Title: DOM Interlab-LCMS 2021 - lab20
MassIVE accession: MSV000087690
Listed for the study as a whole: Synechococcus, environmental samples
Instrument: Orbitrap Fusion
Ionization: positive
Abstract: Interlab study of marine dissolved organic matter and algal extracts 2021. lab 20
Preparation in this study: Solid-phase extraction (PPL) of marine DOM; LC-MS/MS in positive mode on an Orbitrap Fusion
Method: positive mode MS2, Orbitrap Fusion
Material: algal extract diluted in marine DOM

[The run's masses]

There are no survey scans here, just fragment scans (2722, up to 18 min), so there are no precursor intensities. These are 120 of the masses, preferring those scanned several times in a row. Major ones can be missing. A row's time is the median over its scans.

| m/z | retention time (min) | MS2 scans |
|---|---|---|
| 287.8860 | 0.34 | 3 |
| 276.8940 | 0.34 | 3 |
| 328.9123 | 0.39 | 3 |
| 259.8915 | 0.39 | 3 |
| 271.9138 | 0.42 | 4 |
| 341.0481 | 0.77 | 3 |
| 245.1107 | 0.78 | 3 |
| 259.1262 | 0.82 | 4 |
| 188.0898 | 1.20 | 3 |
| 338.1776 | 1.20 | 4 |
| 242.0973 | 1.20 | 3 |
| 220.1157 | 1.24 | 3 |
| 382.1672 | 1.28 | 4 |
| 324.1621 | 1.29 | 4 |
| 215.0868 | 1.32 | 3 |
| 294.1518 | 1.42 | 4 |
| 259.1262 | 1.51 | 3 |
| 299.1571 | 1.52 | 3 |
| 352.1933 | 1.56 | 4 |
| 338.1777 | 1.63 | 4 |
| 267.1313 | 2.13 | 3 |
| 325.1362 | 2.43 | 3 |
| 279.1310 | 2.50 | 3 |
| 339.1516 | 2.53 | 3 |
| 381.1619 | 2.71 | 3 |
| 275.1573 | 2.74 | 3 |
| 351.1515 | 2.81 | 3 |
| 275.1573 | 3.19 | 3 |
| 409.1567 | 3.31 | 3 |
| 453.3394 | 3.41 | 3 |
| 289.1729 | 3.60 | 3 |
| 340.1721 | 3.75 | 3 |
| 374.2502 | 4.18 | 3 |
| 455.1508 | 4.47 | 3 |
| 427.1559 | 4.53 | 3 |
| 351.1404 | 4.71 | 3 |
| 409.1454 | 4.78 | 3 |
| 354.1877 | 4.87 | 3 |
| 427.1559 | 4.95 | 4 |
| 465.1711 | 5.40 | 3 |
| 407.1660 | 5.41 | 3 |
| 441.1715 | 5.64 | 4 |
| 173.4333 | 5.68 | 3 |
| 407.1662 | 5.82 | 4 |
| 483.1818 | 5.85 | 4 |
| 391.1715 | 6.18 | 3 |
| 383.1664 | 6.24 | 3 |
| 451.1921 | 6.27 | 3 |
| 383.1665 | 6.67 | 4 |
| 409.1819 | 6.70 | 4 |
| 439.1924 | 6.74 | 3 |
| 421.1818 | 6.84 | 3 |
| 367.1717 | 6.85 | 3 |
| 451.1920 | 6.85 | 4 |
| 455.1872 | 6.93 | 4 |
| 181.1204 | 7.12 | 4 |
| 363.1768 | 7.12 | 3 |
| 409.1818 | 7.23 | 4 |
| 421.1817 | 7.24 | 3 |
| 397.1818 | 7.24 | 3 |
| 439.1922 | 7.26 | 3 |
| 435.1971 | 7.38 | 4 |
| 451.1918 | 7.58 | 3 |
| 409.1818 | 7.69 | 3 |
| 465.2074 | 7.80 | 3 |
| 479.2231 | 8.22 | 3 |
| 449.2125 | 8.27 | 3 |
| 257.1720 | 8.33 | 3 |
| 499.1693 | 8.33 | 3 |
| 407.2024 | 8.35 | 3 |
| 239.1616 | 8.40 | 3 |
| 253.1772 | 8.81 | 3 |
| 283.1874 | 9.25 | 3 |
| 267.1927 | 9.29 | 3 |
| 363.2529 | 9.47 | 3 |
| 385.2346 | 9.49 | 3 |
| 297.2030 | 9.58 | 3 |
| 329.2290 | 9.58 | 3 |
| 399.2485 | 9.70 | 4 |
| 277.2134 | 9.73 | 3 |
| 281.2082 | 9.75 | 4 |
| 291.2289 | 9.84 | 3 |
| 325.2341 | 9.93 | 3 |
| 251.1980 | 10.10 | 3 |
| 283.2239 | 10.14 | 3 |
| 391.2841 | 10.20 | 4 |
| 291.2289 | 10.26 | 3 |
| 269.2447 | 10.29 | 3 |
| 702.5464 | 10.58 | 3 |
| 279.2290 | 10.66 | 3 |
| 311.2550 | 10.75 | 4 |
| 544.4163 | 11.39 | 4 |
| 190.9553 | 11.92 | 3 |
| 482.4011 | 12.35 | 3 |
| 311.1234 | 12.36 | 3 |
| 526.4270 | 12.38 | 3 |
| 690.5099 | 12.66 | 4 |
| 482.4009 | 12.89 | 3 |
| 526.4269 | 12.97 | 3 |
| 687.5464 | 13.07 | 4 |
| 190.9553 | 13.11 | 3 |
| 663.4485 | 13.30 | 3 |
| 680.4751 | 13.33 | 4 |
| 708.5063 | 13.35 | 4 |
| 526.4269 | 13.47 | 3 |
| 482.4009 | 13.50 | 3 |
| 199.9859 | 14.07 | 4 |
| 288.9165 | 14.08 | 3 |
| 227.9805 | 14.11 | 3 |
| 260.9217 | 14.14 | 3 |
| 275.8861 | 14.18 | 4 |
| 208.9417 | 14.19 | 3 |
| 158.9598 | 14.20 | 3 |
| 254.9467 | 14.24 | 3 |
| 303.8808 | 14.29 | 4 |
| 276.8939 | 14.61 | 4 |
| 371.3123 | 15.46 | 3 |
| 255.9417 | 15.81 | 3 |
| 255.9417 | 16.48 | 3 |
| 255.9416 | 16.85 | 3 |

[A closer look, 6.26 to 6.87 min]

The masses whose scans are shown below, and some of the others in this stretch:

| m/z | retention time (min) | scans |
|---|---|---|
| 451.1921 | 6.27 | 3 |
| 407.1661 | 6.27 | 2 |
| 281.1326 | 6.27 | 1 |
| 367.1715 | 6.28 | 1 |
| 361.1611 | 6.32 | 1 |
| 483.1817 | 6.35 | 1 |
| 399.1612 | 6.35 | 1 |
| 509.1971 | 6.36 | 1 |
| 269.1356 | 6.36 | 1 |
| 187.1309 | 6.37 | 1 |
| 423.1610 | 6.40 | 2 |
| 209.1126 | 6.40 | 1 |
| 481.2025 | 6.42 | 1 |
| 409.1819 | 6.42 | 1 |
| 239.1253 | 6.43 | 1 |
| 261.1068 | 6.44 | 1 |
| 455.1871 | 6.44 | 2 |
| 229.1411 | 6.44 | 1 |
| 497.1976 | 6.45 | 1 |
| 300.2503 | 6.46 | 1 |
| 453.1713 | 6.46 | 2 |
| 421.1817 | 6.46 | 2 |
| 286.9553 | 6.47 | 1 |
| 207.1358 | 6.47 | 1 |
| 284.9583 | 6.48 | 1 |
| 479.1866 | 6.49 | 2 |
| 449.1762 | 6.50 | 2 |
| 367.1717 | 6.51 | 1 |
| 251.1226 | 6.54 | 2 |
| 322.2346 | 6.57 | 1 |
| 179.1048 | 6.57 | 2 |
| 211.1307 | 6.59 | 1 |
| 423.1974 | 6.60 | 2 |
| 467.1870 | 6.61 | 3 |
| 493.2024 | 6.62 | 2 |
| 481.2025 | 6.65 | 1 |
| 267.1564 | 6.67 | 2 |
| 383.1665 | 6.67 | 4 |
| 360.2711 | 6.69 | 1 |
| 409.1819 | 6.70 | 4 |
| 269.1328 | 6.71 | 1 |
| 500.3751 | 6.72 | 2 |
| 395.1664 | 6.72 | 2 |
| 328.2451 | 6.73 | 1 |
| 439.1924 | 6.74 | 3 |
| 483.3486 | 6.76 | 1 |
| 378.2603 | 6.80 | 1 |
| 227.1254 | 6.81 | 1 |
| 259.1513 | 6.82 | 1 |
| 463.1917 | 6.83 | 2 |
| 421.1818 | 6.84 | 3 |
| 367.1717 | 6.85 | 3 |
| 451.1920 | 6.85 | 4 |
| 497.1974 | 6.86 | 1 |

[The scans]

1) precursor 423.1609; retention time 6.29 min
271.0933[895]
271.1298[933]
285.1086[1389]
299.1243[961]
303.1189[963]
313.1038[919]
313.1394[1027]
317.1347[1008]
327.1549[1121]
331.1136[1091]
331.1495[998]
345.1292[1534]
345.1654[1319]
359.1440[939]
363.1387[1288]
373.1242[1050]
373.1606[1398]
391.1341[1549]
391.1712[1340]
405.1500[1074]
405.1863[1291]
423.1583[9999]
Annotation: Tentative composition C21H27O9+. Confidence 0.88.
Peaks: 271.0933: C16H15O4+; 271.1298: C17H19O3+; 285.1086: C17H17O4+; 299.1243: C18H19O4+; 303.1189: C17H19O5+; 313.1038: C18H17O5+; 313.1394: C19H21O4+; 317.1347: C18H21O5+; 327.1549: C20H23O4+ (CH4O5 lost); 331.1136: C18H19O6+ (C3H8O3 lost); 331.1495: C19H23O5+ (C2H4O4 lost); 345.1292: C19H21O6+ (C2H6O3 lost); 345.1654: C20H25O5+ (CH2O4 lost); 359.1440: C20H23O6+ (CH2O2 + H2O lost); 363.1387: C19H23O7+ (C2H4O2 lost); 373.1242: C20H21O7+; 391.1341: C20H23O8+ (CH4O lost); 405.1500: C21H25O8+ (H2O lost); 423.1583: C21H27O9+ precursor

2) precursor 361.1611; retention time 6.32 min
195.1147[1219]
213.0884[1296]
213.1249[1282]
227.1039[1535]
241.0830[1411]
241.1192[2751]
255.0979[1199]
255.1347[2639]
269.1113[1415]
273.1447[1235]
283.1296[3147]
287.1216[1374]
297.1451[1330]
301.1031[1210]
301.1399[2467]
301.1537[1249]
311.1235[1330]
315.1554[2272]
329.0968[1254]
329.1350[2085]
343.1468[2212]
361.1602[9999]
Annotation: Ion formula C20H25O6+; adduct and structure open. Possibly formed in the source. Confidence 1.00.
Peaks: 195.1147: C15H15+; 213.0884: C14H13O2+; 213.1249: C15H17O+; 227.1039: C15H15O2+; 241.0830: C15H13O3+; 241.1192: C16H17O2+; 255.0979: C16H15O3+; 255.1347: C17H19O2+; 273.1447: C17H21O3+ (C3H4O3 lost); 283.1296: C18H19O3+ (C2H6O3 lost); 297.1451: C19H21O3+ (CH2O2 + H2O lost); 301.1031: C17H17O5+ (C3H8O lost); 301.1399: C18H21O4+ (C2H4O2 lost); 311.1235: C19H19O4+; 315.1554: C19H23O4+ (CH2O2 lost); 329.1350: C19H21O5+ (CH4O lost); 361.1602: C20H25O6+ precursor

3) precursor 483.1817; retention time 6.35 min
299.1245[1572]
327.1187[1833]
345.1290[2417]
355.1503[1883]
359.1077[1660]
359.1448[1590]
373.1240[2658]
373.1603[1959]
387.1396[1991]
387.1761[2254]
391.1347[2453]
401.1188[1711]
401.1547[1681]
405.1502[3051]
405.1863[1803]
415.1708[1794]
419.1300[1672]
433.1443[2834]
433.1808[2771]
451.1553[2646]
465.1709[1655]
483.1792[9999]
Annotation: Likely formula C23H30O11 ([M+H]+, ion C23H31O11+). Confidence 0.84.
Peaks: 299.1245: C18H19O4+; 345.1290: C19H21O6+; 355.1503: C21H23O5+; 359.1448: C20H23O6+; 373.1240: C20H21O7+; 373.1603: C21H25O6+; 387.1396: C21H23O7+; 387.1761: C22H27O6+ (CH4O5 lost); 391.1347: C20H23O8+ (C3H8O3 lost); 401.1188: C21H21O8+; 401.1547: C22H25O7+; 405.1502: C21H25O8+ (C2H6O3 lost); 405.1863: C22H29O7+ (CH2O4 lost); 419.1300: C21H23O9+; 433.1443: C22H25O9+; 451.1553: C22H27O10+ (CH4O lost); 465.1709: C23H29O10+ (H2O lost); 483.1792: C23H31O11+ precursor

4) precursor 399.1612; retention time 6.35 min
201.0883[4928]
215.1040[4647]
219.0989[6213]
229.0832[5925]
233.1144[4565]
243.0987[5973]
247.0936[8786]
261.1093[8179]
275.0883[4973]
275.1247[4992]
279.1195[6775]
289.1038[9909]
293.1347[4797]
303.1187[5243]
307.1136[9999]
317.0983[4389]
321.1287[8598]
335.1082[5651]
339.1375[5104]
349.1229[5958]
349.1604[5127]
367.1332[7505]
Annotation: Likely formula C19H26O9 ([M+H]+, ion C19H27O9+). Confidence 0.96.
Peaks: 201.0883: C13H13O2+; 215.1040: C14H15O2+; 219.0989: C13H15O3+; 233.1144: C14H17O3+; 247.0936: C14H15O4+; 261.1093: C15H17O4+; 275.1247: C16H19O4+; 279.1195: C15H19O5+; 289.1038: C16H17O5+; 293.1347: C16H21O5+; 303.1187: C17H19O5+; 307.1136: C16H19O6+ (C3H8O3 lost); 317.0983: C17H17O6+; 321.1287: C17H21O6+ (C2H6O3 lost); 335.1082: C17H19O7+; 349.1229: C18H21O7+; 367.1332: C18H23O8+ (CH4O lost)

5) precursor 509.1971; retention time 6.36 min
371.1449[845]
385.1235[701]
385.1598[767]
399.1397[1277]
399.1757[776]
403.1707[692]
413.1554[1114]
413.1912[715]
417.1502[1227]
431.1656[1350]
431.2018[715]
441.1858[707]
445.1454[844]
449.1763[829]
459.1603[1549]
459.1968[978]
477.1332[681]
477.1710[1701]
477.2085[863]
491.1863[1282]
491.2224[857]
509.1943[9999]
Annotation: Tentative composition C25H33O11+. Confidence 0.75.
Peaks: 371.1449: C21H23O6+; 385.1598: C22H25O6+; 399.1397: C22H23O7+; 399.1757: C23H27O6+; 403.1707: C22H27O7+; 413.1554: C23H25O7+; 413.1912: C24H29O6+ (CH4O5 lost); 417.1502: C22H25O8+ (C3H8O3 lost); 431.1656: C23H27O8+ (C2H6O3 lost); 431.2018: C24H31O7+ (CH2O4 lost); 445.1454: C23H25O9+; 449.1763: C23H29O9+ (C2H4O2 lost); 459.1603: C24H27O9+; 477.1710: C24H29O10+ (CH4O lost); 491.1863: C25H31O10+ (H2O lost); 509.1943: C25H33O11+ precursor

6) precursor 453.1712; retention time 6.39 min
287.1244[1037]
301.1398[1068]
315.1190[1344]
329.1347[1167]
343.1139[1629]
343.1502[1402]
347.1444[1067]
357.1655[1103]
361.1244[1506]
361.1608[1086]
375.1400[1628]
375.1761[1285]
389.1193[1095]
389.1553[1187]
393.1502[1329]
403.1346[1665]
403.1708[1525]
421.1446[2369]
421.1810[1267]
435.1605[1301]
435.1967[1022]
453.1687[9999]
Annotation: Ion formula C22H29O10+; adduct and structure open. Confidence 0.97.
Peaks: 287.1244: C17H19O4+; 301.1398: C18H21O4+; 315.1190: C18H19O5+; 329.1347: C19H21O5+; 343.1139: C19H19O6+; 343.1502: C20H23O5+; 347.1444: C19H23O6+; 357.1655: C21H25O5+ (CH4O5 lost); 361.1244: C19H21O7+ (C3H8O3 lost); 361.1608: C20H25O6+ (C2H4O4 lost); 375.1400: C20H23O7+ (C2H6O3 lost); 375.1761: C21H27O6+ (CH2O4 lost); 389.1193: C20H21O8+; 389.1553: C21H25O7+ (CH2O2 + H2O lost); 393.1502: C20H25O8+ (C2H4O2 lost); 403.1346: C21H23O8+; 421.1446: C21H25O9+ (CH4O lost); 435.1605: C22H27O9+ (H2O lost); 453.1687: C22H29O10+ precursor

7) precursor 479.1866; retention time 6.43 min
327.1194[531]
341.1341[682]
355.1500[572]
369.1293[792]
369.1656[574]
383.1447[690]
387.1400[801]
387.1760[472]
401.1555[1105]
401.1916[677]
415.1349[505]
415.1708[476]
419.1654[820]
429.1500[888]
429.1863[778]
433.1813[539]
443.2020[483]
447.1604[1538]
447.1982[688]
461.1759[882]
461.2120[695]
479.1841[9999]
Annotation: Ion formula C24H31O10+; adduct and structure open. Confidence 0.91.
Peaks: 327.1194: C19H19O5+; 341.1341: C20H21O5+; 355.1500: C21H23O5+; 369.1293: C21H21O6+; 369.1656: C22H25O5+; 383.1447: C22H23O6+; 387.1400: C21H23O7+ (C3H8O3 lost); 387.1760: C22H27O6+ (C2H4O4 lost); 401.1555: C22H25O7+ (C2H6O3 lost); 401.1916: C23H29O6+ (CH2O4 lost); 415.1349: C22H23O8+; 415.1708: C23H27O7+ (CH2O2 + H2O lost); 419.1654: C22H27O8+ (C2H4O2 lost); 429.1500: C23H25O8+; 433.1813: C23H29O8+ (CH2O2 lost); 447.1604: C23H27O9+ (CH4O lost); 461.1759: C24H29O9+ (H2O lost); 479.1841: C24H31O10+ precursor

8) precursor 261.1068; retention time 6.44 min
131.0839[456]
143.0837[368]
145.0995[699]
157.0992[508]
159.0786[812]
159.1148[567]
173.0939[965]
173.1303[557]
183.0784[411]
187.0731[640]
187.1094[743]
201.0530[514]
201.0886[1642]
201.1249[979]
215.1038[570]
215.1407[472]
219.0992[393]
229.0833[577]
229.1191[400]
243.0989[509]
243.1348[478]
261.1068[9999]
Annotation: Ion formula C13H18NaO4+; adduct and structure open. This ion alone may not settle the call. Confidence 0.97.
Peaks: 131.0839: C10H11+; 143.0837: C11H11+; 145.0995: C11H13+; 157.0992: C12H13+; 159.0786: C11H11O+; 159.1148: C12H15+; 173.0939: C12H13O+; 183.0784: C13H11O+; 187.0731: C12H11O2+; 187.1094: C13H15O+; 201.0886: C13H13O2+; 219.0992: C13H15O3+; 261.1068: C13H18NaO4+ precursor

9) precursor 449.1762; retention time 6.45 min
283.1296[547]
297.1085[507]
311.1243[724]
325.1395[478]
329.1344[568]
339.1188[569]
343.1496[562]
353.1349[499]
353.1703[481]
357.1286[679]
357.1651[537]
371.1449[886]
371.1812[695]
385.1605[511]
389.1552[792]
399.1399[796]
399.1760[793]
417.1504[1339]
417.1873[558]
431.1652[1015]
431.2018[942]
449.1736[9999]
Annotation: Ion formula C23H29O9+; adduct and structure open. Confidence 0.99.
Peaks: 283.1296: C18H19O3+; 297.1085: C18H17O4+; 311.1243: C19H19O4+; 325.1395: C20H21O4+; 329.1344: C19H21O5+; 339.1188: C20H19O5+; 343.1496: C20H23O5+; 353.1349: C21H21O5+; 353.1703: C22H25O4+ (CH4O5 lost); 357.1286: C20H21O6+ (C3H8O3 lost); 357.1651: C21H25O5+ (C2H4O4 lost); 371.1449: C21H23O6+ (C2H6O3 lost); 371.1812: C22H27O5+ (CH2O4 lost); 385.1605: C22H25O6+ (CH2O2 + H2O lost); 389.1552: C21H25O7+ (C2H4O2 lost); 399.1399: C22H23O7+; 417.1504: C22H25O8+ (CH4O lost); 431.1652: C23H27O8+ (H2O lost); 449.1736: C23H29O9+ precursor

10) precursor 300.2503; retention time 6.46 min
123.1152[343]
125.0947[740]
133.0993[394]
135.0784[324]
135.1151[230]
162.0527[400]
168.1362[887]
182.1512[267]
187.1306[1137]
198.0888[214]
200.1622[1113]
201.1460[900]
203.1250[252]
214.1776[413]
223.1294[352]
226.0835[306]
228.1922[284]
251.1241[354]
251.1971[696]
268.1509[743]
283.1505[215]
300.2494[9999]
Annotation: Tentative composition C17H34NO3+. Confidence 0.84.
Peaks: 123.1152: C9H15+; 125.0947: C8H13O+; 133.0993: C10H13+; 135.0784: C9H11O+; 135.1151: C10H15+; 168.1362: C10H18NO+; 182.1512: C11H20NO+; 187.1306: C10H19O3+; 200.1622: C11H22NO2+; 201.1460: C11H21O3+ (C6H13N lost); 214.1776: C12H24NO2+ (C5H10O lost); 228.1922: C13H26NO2+ (C4H8O lost); 251.1971: C16H27O2+; 300.2494: C17H34NO3+ precursor

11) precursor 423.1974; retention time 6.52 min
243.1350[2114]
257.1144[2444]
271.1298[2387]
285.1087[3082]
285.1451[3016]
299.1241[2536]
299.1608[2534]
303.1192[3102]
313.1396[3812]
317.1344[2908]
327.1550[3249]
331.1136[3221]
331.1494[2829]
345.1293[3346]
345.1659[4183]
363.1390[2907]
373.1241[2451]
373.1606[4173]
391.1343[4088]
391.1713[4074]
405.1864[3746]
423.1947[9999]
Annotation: Likely formula C22H30O8 ([M+H]+, ion C22H31O8+). Confidence 0.83.
Peaks: 243.1350: C16H19O2+; 257.1144: C16H17O3+; 271.1298: C17H19O3+; 285.1451: C18H21O3+; 299.1608: C19H23O3+; 303.1192: C17H19O5+; 313.1396: C19H21O4+; 317.1344: C18H21O5+; 327.1550: C20H23O4+; 331.1494: C19H23O5+ (C3H8O3 lost); 345.1293: C19H21O6+; 345.1659: C20H25O5+ (C2H6O3 lost); 363.1390: C19H23O7+ (C3H8O lost); 373.1606: C21H25O6+; 391.1713: C21H27O7+ (CH4O lost); 405.1864: C22H29O7+ (H2O lost); 423.1947: C22H31O8+ precursor

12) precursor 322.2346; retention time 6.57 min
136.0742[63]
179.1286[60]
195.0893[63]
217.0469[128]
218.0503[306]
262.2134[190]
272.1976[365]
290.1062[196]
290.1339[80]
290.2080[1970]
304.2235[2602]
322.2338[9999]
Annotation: Likely formula C19H31NO3 ([M+H]+, ion C19H32NO3+). Confidence 0.95.
Candidates for C19H31NO3 [M+H]+, with the chance of each: Penicolinate D, COC(=O)c1ccc(CCCCCCCCCCC(C)O)cn1 (0.10); CCCCCCCCC1CCC(O)c2[nH]c(C)c(OC)c(=O)c21 (0.03); none of these (0.87)
Peaks: 262.2134: C17H28NO+ (C2H4O2 lost); 272.1976: C18H26NO+; 290.2080: C18H28NO2+ (CH4O lost); 304.2235: C19H30NO2+ (H2O lost); 322.2338: C19H32NO3+ precursor

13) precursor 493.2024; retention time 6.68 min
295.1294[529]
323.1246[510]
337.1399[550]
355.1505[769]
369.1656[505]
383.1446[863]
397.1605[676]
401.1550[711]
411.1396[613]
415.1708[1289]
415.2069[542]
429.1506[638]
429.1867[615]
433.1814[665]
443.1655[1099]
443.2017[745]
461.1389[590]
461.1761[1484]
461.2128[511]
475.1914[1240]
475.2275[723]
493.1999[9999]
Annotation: Tentative composition C25H33O10+. Confidence 0.78.
Peaks: 295.1294: C19H19O3+; 355.1505: C21H23O5+; 369.1656: C22H25O5+; 383.1446: C22H23O6+; 397.1605: C23H25O6+; 401.1550: C22H25O7+ (C3H8O3 lost); 411.1396: C23H23O7+; 415.1708: C23H27O7+ (C2H6O3 lost); 415.2069: C24H31O6+ (CH2O4 lost); 429.1506: C23H25O8+; 429.1867: C24H29O7+ (CH2O2 + H2O lost); 433.1814: C23H29O8+ (C2H4O2 lost); 443.1655: C24H27O8+; 461.1761: C24H29O9+ (CH4O lost); 475.1914: C25H31O9+ (H2O lost); 493.1999: C25H33O10+ precursor

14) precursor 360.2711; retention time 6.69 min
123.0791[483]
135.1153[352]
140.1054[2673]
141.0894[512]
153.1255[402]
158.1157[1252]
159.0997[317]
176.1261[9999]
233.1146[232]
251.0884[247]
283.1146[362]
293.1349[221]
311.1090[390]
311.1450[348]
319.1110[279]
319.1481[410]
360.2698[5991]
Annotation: Likely formula C19H37NO5 ([M+H]+, ion C19H38NO5+). Confidence 0.83.
Peaks: 123.0791: C8H11O+; 140.1054: C8H14NO+; 141.0894: C8H13O2+; 153.1255: C10H17O+; 158.1157: C8H16NO2+; 176.1261: C8H18NO3+; 360.2698: C19H38NO5+ precursor

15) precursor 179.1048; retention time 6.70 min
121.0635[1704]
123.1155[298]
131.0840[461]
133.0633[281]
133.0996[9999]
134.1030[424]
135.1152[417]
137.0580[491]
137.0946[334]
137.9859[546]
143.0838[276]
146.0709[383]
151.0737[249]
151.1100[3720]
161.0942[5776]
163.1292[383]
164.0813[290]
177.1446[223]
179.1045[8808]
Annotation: Likely formula C11H14O2 ([M+H]+, ion C11H15O2+). Confidence 0.77.
Peaks: 121.0635: C8H9O+ (C3H6O lost); 131.0840: C10H11+ (CH4O2 lost); 133.0996: C10H13+ (CH2O2 lost); 135.1152: C10H15+ (CO2 lost); 137.0580: C8H9O2+ (C3H6 lost); 151.1100: C10H15O+ (CO lost); 161.0942: C11H13O+ (H2O lost); 179.1045: C11H15O2+ precursor

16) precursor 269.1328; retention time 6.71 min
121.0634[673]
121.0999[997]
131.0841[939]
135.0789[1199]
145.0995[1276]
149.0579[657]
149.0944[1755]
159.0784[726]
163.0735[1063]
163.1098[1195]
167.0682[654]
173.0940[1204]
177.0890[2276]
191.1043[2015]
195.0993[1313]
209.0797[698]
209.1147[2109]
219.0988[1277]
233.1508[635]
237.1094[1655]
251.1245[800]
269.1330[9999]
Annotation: Tentative composition C12H22NaO5+. The call may need more than this one scan. Confidence 0.71.
Peaks: 121.0634: C8H9O+; 121.0999: C9H13+; 131.0841: C10H11+; 135.0789: C9H11O+; 145.0995: C11H13+; 149.0579: C9H9O2+; 149.0944: C10H13O+; 159.0784: C11H11O+; 163.0735: C10H11O2+; 163.1098: C11H15O+; 167.0682: C9H11O3+; 173.0940: C12H13O+; 177.0890: C11H13O2+; 191.1043: C12H15O2+; 195.0993: C11H15O3+; 209.1147: C12H17O3+; 269.1330: C12H22NaO5+ precursor

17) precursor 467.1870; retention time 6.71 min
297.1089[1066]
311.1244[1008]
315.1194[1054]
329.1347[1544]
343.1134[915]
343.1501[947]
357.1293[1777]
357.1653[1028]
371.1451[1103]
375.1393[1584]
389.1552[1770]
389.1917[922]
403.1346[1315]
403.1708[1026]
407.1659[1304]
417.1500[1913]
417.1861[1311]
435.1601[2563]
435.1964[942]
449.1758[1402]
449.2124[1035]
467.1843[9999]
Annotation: Ion formula C23H31O10+; adduct and structure open. Confidence 0.99.
Peaks: 315.1194: C18H19O5+; 329.1347: C19H21O5+; 343.1501: C20H23O5+; 357.1293: C20H21O6+; 357.1653: C21H25O5+; 371.1451: C21H23O6+; 375.1393: C20H23O7+ (C3H8O3 lost); 389.1552: C21H25O7+ (C2H6O3 lost); 389.1917: C22H29O6+ (CH2O4 lost); 403.1346: C21H23O8+; 403.1708: C22H27O7+ (CH2O2 + H2O lost); 407.1659: C21H27O8+ (C2H4O2 lost); 417.1500: C22H25O8+; 435.1601: C22H27O9+ (CH4O lost); 449.1758: C23H29O9+ (H2O lost); 467.1843: C23H31O10+ precursor

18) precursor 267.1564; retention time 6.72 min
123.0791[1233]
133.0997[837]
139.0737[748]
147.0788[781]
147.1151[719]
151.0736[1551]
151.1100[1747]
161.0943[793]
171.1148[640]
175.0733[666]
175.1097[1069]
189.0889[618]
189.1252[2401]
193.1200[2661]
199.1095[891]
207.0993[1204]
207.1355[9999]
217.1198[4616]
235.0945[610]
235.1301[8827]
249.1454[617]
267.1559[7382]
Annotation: Level 3: related to the [M+H]+ ion of Methyl jasmonate, CCC=CCC1C(=O)CCC1CC(=O)OC, with +C2H2O (+42.0106 Da). Ion C15H23O4+, neutral C15H22O4. The scaffold is a hypothesis.
Peaks: 123.0791: C8H11O+; 133.0997: C10H13+; 139.0737: C8H11O2+; 147.0788: C10H11O+; 147.1151: C11H15+; 151.0736: C9H11O2+; 151.1100: C10H15O+; 161.0943: C11H13O+; 175.1097: C12H15O+ (C3H8O3 lost); 189.1252: C13H17O+ (C2H6O3 lost); 193.1200: C12H17O2+ (C3H6O2 lost); 207.0993: C12H15O3+ (C3H8O lost); 207.1355: C13H19O2+ (C2H4O2 lost); 217.1198: C14H17O2+; 235.1301: C14H19O3+ (CH4O lost); 249.1454: C15H21O3+ (H2O lost); 267.1559: C15H23O4+ precursor

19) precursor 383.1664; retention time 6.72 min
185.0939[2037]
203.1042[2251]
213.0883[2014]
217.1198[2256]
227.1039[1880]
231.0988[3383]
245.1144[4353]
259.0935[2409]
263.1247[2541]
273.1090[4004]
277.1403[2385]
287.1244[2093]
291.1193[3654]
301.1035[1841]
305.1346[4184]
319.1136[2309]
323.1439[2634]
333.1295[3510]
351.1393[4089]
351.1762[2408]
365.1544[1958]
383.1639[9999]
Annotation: Likely formula C19H26O8 ([M+H]+, ion C19H27O8+). Confidence 0.95.
Peaks: 185.0939: C13H13O+; 203.1042: C13H15O2+; 217.1198: C14H17O2+; 231.0988: C14H15O3+; 245.1144: C15H17O3+; 263.1247: C15H19O4+; 273.1090: C16H17O4+; 277.1403: C16H21O4+; 287.1244: C17H19O4+; 291.1193: C16H19O5+ (C3H8O3 lost); 301.1035: C17H17O5+; 305.1346: C17H21O5+ (C2H6O3 lost); 319.1136: C17H19O6+; 333.1295: C18H21O6+; 351.1393: C18H23O7+ (CH4O lost); 365.1544: C19H25O7+ (H2O lost); 383.1639: C19H27O8+ precursor

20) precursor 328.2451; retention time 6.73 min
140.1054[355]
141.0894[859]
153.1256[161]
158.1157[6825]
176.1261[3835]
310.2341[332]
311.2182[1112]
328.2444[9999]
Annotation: Ion formula C18H34NO4+; adduct and structure open. Confidence 1.00.
Peaks: 140.1054: C8H14NO+; 141.0894: C8H13O2+; 158.1157: C8H16NO2+; 176.1261: C8H18NO3+; 310.2341: C18H32NO3+ (H2O lost); 311.2182: C18H31O4+ (NH3 lost); 328.2444: C18H34NO4+ precursor

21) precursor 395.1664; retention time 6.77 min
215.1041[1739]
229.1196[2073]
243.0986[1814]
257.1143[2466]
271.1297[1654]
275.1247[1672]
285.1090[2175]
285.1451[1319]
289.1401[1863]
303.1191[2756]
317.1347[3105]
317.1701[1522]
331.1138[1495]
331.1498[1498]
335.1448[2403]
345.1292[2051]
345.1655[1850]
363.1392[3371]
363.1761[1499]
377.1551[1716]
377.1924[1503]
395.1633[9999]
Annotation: Ion formula C20H27O8+; adduct and structure open. Confidence 1.00.
Peaks: 215.1041: C14H15O2+; 229.1196: C15H17O2+; 243.0986: C15H15O3+; 257.1143: C16H17O3+; 271.1297: C17H19O3+; 275.1247: C16H19O4+; 285.1090: C17H17O4+; 285.1451: C18H21O3+; 289.1401: C17H21O4+; 303.1191: C17H19O5+ (C3H8O3 lost); 317.1347: C18H21O5+ (C2H6O3 lost); 317.1701: C19H25O4+ (CH2O4 lost); 331.1138: C18H19O6+; 331.1498: C19H23O5+ (CH2O2 + H2O lost); 335.1448: C18H23O6+ (C2H4O2 lost); 345.1292: C19H21O6+; 363.1392: C19H23O7+ (CH4O lost); 377.1551: C20H25O7+ (H2O lost); 395.1633: C20H27O8+ precursor

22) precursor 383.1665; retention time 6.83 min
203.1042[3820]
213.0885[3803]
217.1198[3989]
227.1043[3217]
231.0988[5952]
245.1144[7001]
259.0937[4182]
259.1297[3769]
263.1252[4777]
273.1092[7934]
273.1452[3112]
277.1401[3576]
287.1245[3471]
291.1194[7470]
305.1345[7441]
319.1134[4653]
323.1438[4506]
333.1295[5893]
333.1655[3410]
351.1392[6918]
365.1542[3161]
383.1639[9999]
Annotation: Likely formula C19H26O8 ([M+H]+, ion C19H27O8+). Confidence 0.95.
Peaks: 203.1042: C13H15O2+; 217.1198: C14H17O2+; 231.0988: C14H15O3+; 245.1144: C15H17O3+; 259.1297: C16H19O3+; 263.1252: C15H19O4+; 273.1092: C16H17O4+; 273.1452: C17H21O3+; 277.1401: C16H21O4+; 287.1245: C17H19O4+; 291.1194: C16H19O5+ (C3H8O3 lost); 305.1345: C17H21O5+ (C2H6O3 lost); 319.1134: C17H19O6+; 333.1295: C18H21O6+; 351.1392: C18H23O7+ (CH4O lost); 365.1542: C19H25O7+ (H2O lost); 383.1639: C19H27O8+ precursor

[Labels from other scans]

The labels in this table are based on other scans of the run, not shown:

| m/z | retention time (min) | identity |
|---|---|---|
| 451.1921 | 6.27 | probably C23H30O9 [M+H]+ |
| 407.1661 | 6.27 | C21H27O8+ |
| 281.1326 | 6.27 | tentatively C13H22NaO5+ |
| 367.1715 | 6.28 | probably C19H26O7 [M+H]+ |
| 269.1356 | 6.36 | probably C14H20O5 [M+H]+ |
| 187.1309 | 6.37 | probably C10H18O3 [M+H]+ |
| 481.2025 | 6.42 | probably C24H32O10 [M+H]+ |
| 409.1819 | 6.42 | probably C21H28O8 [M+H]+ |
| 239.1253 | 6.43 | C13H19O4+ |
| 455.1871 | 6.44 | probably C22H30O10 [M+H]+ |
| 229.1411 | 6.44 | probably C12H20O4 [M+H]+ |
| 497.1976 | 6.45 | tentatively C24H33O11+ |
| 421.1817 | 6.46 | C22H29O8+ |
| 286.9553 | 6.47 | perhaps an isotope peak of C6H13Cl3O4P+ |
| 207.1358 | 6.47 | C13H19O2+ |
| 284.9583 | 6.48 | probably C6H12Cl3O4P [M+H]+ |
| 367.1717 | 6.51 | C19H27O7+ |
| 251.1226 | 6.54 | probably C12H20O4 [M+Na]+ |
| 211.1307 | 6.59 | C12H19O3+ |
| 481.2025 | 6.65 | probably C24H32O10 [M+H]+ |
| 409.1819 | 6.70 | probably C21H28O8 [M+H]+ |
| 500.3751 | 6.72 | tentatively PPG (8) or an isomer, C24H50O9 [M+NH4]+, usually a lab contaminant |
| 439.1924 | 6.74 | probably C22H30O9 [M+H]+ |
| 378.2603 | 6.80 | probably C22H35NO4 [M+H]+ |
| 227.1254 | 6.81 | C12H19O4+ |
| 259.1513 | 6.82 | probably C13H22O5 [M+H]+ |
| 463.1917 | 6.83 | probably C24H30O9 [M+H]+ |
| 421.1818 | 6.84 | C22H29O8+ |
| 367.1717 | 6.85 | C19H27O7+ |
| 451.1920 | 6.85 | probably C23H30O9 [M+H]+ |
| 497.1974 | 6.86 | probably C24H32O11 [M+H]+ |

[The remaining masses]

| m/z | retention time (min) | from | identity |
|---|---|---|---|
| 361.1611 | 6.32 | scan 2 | C20H25O6+ |
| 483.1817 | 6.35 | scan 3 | probably C23H30O11 [M+H]+ |
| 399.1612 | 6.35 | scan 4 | probably C19H26O9 [M+H]+ |
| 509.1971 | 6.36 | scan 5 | tentatively C25H33O11+ |
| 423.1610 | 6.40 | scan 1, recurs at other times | tentatively C21H27O9+ (perhaps background, or a peak's tail) |
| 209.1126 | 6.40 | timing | probably [M+Na]+ of the molecule that gives 187.1309 (C10H18O3) |
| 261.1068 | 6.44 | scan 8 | probably C13H18NaO4+ |
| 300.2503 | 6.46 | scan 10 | tentatively C17H34NO3+ |
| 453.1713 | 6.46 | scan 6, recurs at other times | C22H29O10+ (perhaps background, or a peak's tail) |
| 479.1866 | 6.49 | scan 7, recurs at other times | C24H31O10+ (perhaps background, or a peak's tail) |
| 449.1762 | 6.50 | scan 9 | C23H29O9+ |
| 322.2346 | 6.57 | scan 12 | probably C19H31NO3 [M+H]+ |
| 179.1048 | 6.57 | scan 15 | probably C11H14O2 [M+H]+ |
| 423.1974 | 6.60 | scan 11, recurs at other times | probably C22H30O8 [M+H]+ (perhaps background, or a peak's tail) |
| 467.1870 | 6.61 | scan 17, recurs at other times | C23H31O10+ (perhaps background, or a peak's tail) |
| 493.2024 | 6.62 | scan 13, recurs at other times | tentatively C25H33O10+ (perhaps background, or a peak's tail) |
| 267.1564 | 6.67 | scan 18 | probably C15H22O4 [M+H]+ |
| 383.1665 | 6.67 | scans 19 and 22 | probably C19H26O8 [M+H]+ |
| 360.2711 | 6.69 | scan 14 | probably C19H37NO5 [M+H]+ |
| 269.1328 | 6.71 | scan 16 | tentatively C12H22NaO5+ |
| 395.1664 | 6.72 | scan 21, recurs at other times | C20H27O8+ (perhaps background, or a peak's tail) |
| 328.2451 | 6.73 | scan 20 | C18H34NO4+ |
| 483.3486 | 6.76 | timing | probably [M+H]+ of the molecule that gives 500.3751 (tentatively PPG (8) or an isomer), usually a lab contaminant |

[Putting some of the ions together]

- At 6.37 min, 2 masses probably come from one molecule, C10H18O3: 187.1309 [M+H]+ and 209.1126 [M+Na]+.
- At 6.72 min, 2 masses probably come from one molecule, tentatively PPG (8) or an isomer (C24H50O9), usually a lab contaminant: 500.3751 [M+NH4]+ and 483.3486 [M+H]+.